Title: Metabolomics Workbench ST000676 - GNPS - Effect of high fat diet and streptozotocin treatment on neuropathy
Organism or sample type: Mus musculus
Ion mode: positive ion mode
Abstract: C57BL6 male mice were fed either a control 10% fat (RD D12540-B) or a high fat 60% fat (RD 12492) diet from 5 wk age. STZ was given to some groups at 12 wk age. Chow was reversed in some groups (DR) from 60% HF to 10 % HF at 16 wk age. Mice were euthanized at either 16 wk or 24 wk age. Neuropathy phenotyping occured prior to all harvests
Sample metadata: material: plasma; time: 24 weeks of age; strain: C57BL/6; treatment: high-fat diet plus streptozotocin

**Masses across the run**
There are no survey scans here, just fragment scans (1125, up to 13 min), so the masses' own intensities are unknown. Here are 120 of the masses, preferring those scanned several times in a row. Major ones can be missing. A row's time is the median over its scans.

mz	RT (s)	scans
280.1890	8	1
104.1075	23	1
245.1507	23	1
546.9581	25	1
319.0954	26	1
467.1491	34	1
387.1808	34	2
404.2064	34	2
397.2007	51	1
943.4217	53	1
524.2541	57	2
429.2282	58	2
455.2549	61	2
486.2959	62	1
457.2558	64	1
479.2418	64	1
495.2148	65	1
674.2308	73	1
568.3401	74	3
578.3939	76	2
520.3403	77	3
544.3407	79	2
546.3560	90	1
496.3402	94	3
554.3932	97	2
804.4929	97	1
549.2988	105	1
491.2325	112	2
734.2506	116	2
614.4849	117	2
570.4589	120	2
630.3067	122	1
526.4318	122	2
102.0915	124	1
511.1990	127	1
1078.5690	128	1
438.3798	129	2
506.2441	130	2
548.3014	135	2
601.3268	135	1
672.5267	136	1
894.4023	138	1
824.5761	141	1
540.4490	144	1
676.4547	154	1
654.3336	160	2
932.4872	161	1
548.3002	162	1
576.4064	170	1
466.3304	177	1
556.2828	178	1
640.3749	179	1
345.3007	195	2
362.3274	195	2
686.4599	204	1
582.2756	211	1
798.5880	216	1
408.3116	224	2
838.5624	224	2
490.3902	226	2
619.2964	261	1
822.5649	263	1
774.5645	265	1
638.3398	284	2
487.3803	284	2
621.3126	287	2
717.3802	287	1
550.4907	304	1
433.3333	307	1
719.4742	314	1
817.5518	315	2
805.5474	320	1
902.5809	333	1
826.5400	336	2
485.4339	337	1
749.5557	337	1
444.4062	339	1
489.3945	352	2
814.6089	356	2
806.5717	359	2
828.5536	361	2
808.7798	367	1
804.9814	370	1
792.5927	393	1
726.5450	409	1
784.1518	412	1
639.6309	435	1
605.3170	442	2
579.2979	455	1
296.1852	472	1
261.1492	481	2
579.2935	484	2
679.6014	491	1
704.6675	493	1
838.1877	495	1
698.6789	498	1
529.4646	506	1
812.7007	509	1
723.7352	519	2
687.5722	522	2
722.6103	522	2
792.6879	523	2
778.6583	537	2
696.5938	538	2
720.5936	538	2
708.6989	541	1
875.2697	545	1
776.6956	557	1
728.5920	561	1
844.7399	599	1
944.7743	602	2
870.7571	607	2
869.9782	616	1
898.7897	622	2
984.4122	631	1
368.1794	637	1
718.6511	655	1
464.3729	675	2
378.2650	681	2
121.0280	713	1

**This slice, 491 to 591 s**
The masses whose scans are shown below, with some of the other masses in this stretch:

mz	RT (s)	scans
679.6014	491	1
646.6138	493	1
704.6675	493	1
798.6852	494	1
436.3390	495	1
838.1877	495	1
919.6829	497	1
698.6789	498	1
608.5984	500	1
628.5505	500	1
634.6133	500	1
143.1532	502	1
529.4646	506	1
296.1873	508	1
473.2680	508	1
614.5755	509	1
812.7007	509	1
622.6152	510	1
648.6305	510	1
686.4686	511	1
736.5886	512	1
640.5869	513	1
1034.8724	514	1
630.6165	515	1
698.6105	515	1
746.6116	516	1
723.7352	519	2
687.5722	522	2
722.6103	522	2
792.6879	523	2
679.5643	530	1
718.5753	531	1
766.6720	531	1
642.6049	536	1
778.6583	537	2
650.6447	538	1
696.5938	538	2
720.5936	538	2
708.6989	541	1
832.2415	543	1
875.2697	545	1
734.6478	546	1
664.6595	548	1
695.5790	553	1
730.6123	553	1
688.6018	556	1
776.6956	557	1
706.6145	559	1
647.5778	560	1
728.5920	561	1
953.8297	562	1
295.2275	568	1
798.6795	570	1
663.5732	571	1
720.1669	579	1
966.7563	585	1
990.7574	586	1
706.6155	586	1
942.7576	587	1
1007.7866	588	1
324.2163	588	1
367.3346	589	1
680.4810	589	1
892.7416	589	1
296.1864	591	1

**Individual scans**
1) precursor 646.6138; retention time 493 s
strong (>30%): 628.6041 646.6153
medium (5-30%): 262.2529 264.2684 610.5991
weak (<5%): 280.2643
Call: Assigned product ions: 628.6041 C42H78NO2+, 262.2529 C18H32N+. Ion C42H80NO3+, likely [M+H]+ of C42H79NO3; structure open. Class: Sphingolipids.

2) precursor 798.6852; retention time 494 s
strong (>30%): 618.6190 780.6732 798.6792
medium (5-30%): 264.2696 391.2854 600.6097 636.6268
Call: Assigned ions: 780.6732 C47H90NO7+, 618.6190 C41H80NO2+, 264.2696 C18H34N+. Ion C47H92NO8+, likely [M+H]+ of C47H91NO8; structure open. Class: Sphingolipids.

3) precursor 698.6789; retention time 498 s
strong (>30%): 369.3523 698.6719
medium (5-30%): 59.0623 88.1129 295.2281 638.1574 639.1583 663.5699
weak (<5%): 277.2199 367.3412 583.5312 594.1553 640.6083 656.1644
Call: Assigned product ions: 369.3523 C27H45+, 88.1129 C5H14N+. Fragments are those of a cholesteryl ester. Mass fits CE 20:0, C47H84O2, as [M+NH4]+. Branching and the place of the chain on the backbone are not determined.

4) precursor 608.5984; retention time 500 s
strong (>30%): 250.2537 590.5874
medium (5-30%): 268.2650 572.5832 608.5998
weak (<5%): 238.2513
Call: Fragments: 590.5874 C39H76NO2+, 268.2650 C17H34NO+, 250.2537 C17H32N+. Ion C39H78NO3+, likely [M+H]+ of C39H77NO3; structure open. Class: Sphingolipids.

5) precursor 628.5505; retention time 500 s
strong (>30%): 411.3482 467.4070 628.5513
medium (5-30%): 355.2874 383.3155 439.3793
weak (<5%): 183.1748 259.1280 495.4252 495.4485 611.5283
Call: Fragment formulas: 467.4070 C29H55O4+, 411.3482 C25H47O4+, 383.3155 C23H43O4+. [M+NH4]+ of TG 34:0, C37H70O6 (rule-based lipid annotation). Sum composition; the individual chains are not resolved.

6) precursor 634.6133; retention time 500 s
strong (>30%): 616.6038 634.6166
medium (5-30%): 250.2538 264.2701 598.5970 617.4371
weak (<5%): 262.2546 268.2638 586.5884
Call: Fragment formulas: 616.6038 C41H78NO2+, 268.2638 C17H34NO+, 264.2701 C18H34N+, 262.2546 C18H32N+, 250.2538 C17H32N+. Ion C41H80NO3+, likely [M+H]+ of C41H79NO3; structure open.

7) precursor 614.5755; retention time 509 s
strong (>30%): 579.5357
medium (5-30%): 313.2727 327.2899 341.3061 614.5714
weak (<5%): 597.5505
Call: Assigned ions: 579.5357 C37H71O4+, 327.2899 C20H39O3+. Ion formula probably C37H76NO5+.

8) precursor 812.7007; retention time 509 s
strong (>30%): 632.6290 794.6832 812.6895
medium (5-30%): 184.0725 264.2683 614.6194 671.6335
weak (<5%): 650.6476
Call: Assigned ions: 794.6832 C48H92NO7+, 671.6335 C45H83O3+, 650.6476 C42H84NO3+, 614.6194 C42H80NO+, 264.2683 C18H34N+. Ion C48H94NO8+, likely [M+H]+ of C48H93NO8; structure open. Class: Sphingolipids.

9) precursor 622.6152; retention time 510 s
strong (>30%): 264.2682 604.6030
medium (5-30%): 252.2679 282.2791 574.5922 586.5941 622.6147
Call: The fragments point to ceramide: Cer 18:1;O2/22:0, C40H79NO3, [M+H]+.

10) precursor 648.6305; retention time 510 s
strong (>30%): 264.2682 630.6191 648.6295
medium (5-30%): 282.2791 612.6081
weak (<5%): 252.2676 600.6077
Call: Fragments: 630.6191 C42H80NO2+, 612.6081 C42H78NO+, 264.2682 C18H34N+. Cer 18:1;O2/24:1, C42H81NO3, [M+H]+; ceramide by its class-specific fragments.

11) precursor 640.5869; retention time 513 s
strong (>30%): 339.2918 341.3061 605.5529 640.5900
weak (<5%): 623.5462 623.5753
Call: The ion is C39H78NO5+. Class: Glycerolipids.

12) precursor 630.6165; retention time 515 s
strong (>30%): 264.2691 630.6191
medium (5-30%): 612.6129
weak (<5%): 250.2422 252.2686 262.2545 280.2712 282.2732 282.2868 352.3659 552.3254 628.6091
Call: Elutes with scan 10, and the two masses fit one molecule, C42H81NO3, as [M+H]+ there and [M+H-H2O]+ here. That would make the ion C42H80NO2+.

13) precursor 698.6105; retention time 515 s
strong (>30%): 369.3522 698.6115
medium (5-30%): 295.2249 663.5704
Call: Assigned ions: 663.5704 C45H75O3+, 369.3522 C27H45+. Ion C45H80NO4+, likely [M+NH4]+ of C45H76O4; structure open.

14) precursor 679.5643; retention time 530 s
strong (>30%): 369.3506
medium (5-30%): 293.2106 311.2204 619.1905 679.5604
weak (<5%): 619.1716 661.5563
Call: The ion is C45H75O4+. Class: Steroids and steroid derivatives.

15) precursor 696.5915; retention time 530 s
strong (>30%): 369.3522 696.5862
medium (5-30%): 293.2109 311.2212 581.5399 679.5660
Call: Peaks explained: 679.5660 C45H75O4+, 369.3522 C27H45+, 293.2109 C18H29O3+. Ion C45H78NO4+, likely [M+NH4]+ of C45H74O4; structure open.

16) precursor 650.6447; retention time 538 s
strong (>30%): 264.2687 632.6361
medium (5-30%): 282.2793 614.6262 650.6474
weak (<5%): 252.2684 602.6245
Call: Peaks explained: 632.6361 C42H82NO2+, 614.6262 C42H80NO+, 282.2793 C18H36NO+, 264.2687 C18H34N+, 252.2684 C17H34N+. ceramide; Cer 18:1;O2/24:0; C42H83NO3; [M+H]+. Double-bond positions are not determined.

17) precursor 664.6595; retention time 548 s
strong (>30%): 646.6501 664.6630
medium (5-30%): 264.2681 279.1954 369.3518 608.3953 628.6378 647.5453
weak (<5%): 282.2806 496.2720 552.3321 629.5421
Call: Peaks explained: 646.6501 C43H84NO2+, 264.2681 C18H34N+. Ion C43H86NO3+, likely [M+H]+ of C43H85NO3; structure open. Class: Sphingolipids.

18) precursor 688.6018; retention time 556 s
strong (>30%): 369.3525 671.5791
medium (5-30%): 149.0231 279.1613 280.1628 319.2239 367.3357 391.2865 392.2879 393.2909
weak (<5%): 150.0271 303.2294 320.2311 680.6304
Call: Peaks explained: 671.5791 C47H75O2+, 369.3525 C27H45+, 367.3357 C27H43+. Lipid: CE 20:5 (C47H74O2, [M+NH4]+).

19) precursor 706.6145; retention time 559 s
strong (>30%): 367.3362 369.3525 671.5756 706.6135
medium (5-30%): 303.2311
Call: Fragments: 671.5756 C47H75O2+, 369.3525 C27H45+, 367.3362 C27H43+, 303.2311 C20H31O2+. [M+NH4]+ of CE 20:4;O, C47H76O3.

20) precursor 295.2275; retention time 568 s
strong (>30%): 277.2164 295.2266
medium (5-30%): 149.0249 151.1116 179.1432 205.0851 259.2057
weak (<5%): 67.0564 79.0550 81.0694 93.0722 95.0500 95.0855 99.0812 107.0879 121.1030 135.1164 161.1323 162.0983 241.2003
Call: Assigned product ions: 277.2164 C18H29O2+, 259.2057 C18H27O+, 179.1432 C12H19O+, 151.1116 C10H15O+. The ion is C18H31O3+.

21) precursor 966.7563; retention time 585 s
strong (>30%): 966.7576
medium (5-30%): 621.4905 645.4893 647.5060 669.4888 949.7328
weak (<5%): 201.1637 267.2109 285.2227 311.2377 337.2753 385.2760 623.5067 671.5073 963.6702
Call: Peaks explained: 949.7328 C63H97O6+, 669.4888 C45H65O4+, 645.4893 C43H65O4+, 337.2753 C21H37O3+. The ion is C63H100NO6+. Class: Glycerolipids.

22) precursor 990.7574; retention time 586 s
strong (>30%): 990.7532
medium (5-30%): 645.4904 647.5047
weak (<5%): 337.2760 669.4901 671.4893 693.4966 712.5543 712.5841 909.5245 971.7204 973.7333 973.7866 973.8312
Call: Ion formula probably C65H100NO6+. Class: Glycerolipids.

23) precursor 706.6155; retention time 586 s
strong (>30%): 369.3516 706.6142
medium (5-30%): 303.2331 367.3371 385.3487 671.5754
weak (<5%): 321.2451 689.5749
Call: Fragment formulas: 385.3487 C27H45O+, 369.3516 C27H45+, 367.3371 C27H43+. [M+NH4]+ of CE 20:4;O, C47H76O3.

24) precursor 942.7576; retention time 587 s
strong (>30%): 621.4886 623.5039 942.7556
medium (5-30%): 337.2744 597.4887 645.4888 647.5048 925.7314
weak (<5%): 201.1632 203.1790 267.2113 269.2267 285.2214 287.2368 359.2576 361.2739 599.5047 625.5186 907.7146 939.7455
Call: Peaks explained: 925.7314 C61H97O6+, 623.5039 C41H67O4+, 621.4886 C41H65O4+, 597.4887 C39H65O4+. Lipid: TG 58:11 (C61H96O6, [M+NH4]+).

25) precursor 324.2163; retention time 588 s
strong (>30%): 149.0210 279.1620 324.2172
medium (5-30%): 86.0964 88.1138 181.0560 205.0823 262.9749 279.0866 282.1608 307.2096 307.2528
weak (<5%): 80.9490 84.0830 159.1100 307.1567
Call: Ion formula probably C18H30NO4+. This spectrum alone may not be enough to confirm it.

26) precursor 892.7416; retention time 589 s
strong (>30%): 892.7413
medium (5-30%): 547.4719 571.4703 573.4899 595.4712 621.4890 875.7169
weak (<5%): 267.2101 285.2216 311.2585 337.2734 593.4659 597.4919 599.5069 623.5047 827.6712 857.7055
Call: Fragments: 875.7169 C57H95O6+, 621.4890 C41H65O4+, 573.4899 C37H65O4+, 571.4703 C37H63O4+. [M+NH4]+ of TG 54:8, C57H94O6 (rule-based lipid annotation). Sum composition; the individual chains are not resolved.

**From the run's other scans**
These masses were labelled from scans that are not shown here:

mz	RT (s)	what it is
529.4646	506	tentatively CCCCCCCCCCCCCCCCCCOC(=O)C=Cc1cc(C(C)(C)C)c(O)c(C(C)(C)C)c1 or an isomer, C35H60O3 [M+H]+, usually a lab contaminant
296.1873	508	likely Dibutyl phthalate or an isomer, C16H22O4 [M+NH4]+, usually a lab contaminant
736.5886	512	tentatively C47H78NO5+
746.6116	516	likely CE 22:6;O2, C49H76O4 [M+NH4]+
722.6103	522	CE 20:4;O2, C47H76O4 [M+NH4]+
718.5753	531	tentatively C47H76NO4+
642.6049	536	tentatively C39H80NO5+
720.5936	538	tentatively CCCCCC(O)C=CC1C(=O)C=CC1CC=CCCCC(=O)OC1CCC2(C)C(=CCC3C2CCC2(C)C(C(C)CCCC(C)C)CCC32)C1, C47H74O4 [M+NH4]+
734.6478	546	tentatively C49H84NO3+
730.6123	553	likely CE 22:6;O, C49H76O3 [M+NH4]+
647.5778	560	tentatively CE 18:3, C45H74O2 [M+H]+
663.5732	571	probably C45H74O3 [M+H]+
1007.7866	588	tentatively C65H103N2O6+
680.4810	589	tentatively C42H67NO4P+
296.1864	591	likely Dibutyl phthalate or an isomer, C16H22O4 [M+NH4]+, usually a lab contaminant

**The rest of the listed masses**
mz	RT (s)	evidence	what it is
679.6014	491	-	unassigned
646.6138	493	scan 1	probably C42H79NO3 [M+H]+
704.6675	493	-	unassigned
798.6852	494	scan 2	probably C47H91NO8 [M+H]+
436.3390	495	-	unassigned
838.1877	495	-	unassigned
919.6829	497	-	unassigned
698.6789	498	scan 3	CE 20:0, C47H84O2 [M+NH4]+
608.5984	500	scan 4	probably C39H77NO3 [M+H]+
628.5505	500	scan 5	TG 34:0, C37H70O6 [M+NH4]+
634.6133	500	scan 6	probably C41H79NO3 [M+H]+
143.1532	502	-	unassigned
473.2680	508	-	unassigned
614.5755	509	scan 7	tentatively C37H76NO5+
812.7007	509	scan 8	probably C48H93NO8 [M+H]+
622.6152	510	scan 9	Cer 18:1;O2/22:0, C40H79NO3 [M+H]+
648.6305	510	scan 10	Cer 18:1;O2/24:1, C42H81NO3 [M+H]+
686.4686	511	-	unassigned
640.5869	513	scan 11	C39H78NO5+
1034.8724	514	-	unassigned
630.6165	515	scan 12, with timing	probably [M+H-H2O]+ of the molecule that gives 648.6305 (Cer 18:1;O2/24:1)
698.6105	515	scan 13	probably C45H76O4 [M+NH4]+
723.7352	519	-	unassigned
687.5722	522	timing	probably [M+H-H2O]+ of the molecule that gives 722.6103 (CE 20:4;O2)
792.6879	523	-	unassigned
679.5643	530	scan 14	C45H75O4+
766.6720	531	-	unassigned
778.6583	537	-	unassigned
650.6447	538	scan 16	Cer 18:1;O2/24:0, C42H83NO3 [M+H]+
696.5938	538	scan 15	probably C45H74O4 [M+NH4]+
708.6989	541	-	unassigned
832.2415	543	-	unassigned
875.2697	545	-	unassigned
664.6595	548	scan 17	probably C43H85NO3 [M+H]+
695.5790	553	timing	probably [M+H-H2O]+ of the molecule that gives 730.6123 (likely CE 22:6;O)
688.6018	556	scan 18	CE 20:5, C47H74O2 [M+NH4]+
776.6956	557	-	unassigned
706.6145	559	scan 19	CE 20:4;O, C47H76O3 [M+NH4]+
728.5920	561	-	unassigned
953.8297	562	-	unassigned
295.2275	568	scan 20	C18H31O3+
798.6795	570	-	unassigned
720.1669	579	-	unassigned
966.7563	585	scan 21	C63H100NO6+
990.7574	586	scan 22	tentatively C65H100NO6+
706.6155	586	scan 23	CE 20:4;O, C47H76O3 [M+NH4]+
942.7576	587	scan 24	TG 58:11, C61H96O6 [M+NH4]+
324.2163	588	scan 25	tentatively C18H30NO4+
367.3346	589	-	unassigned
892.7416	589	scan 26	TG 54:8, C57H94O6 [M+NH4]+

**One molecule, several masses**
- At 510 s, 2 masses probably come from one molecule, Cer 18:1;O2/24:1 (C42H81NO3): 648.6305 [M+H]+ and 630.6165 [M+H-H2O]+.
- At 522 s, 2 masses probably come from one molecule, CE 20:4;O2 (C47H76O4): 722.6103 [M+NH4]+ and 687.5722 [M+H-H2O]+.
- At 553 s, 2 masses probably come from one molecule, likely CE 22:6;O (C49H76O3): 730.6123 [M+NH4]+ and 695.5790 [M+H-H2O]+.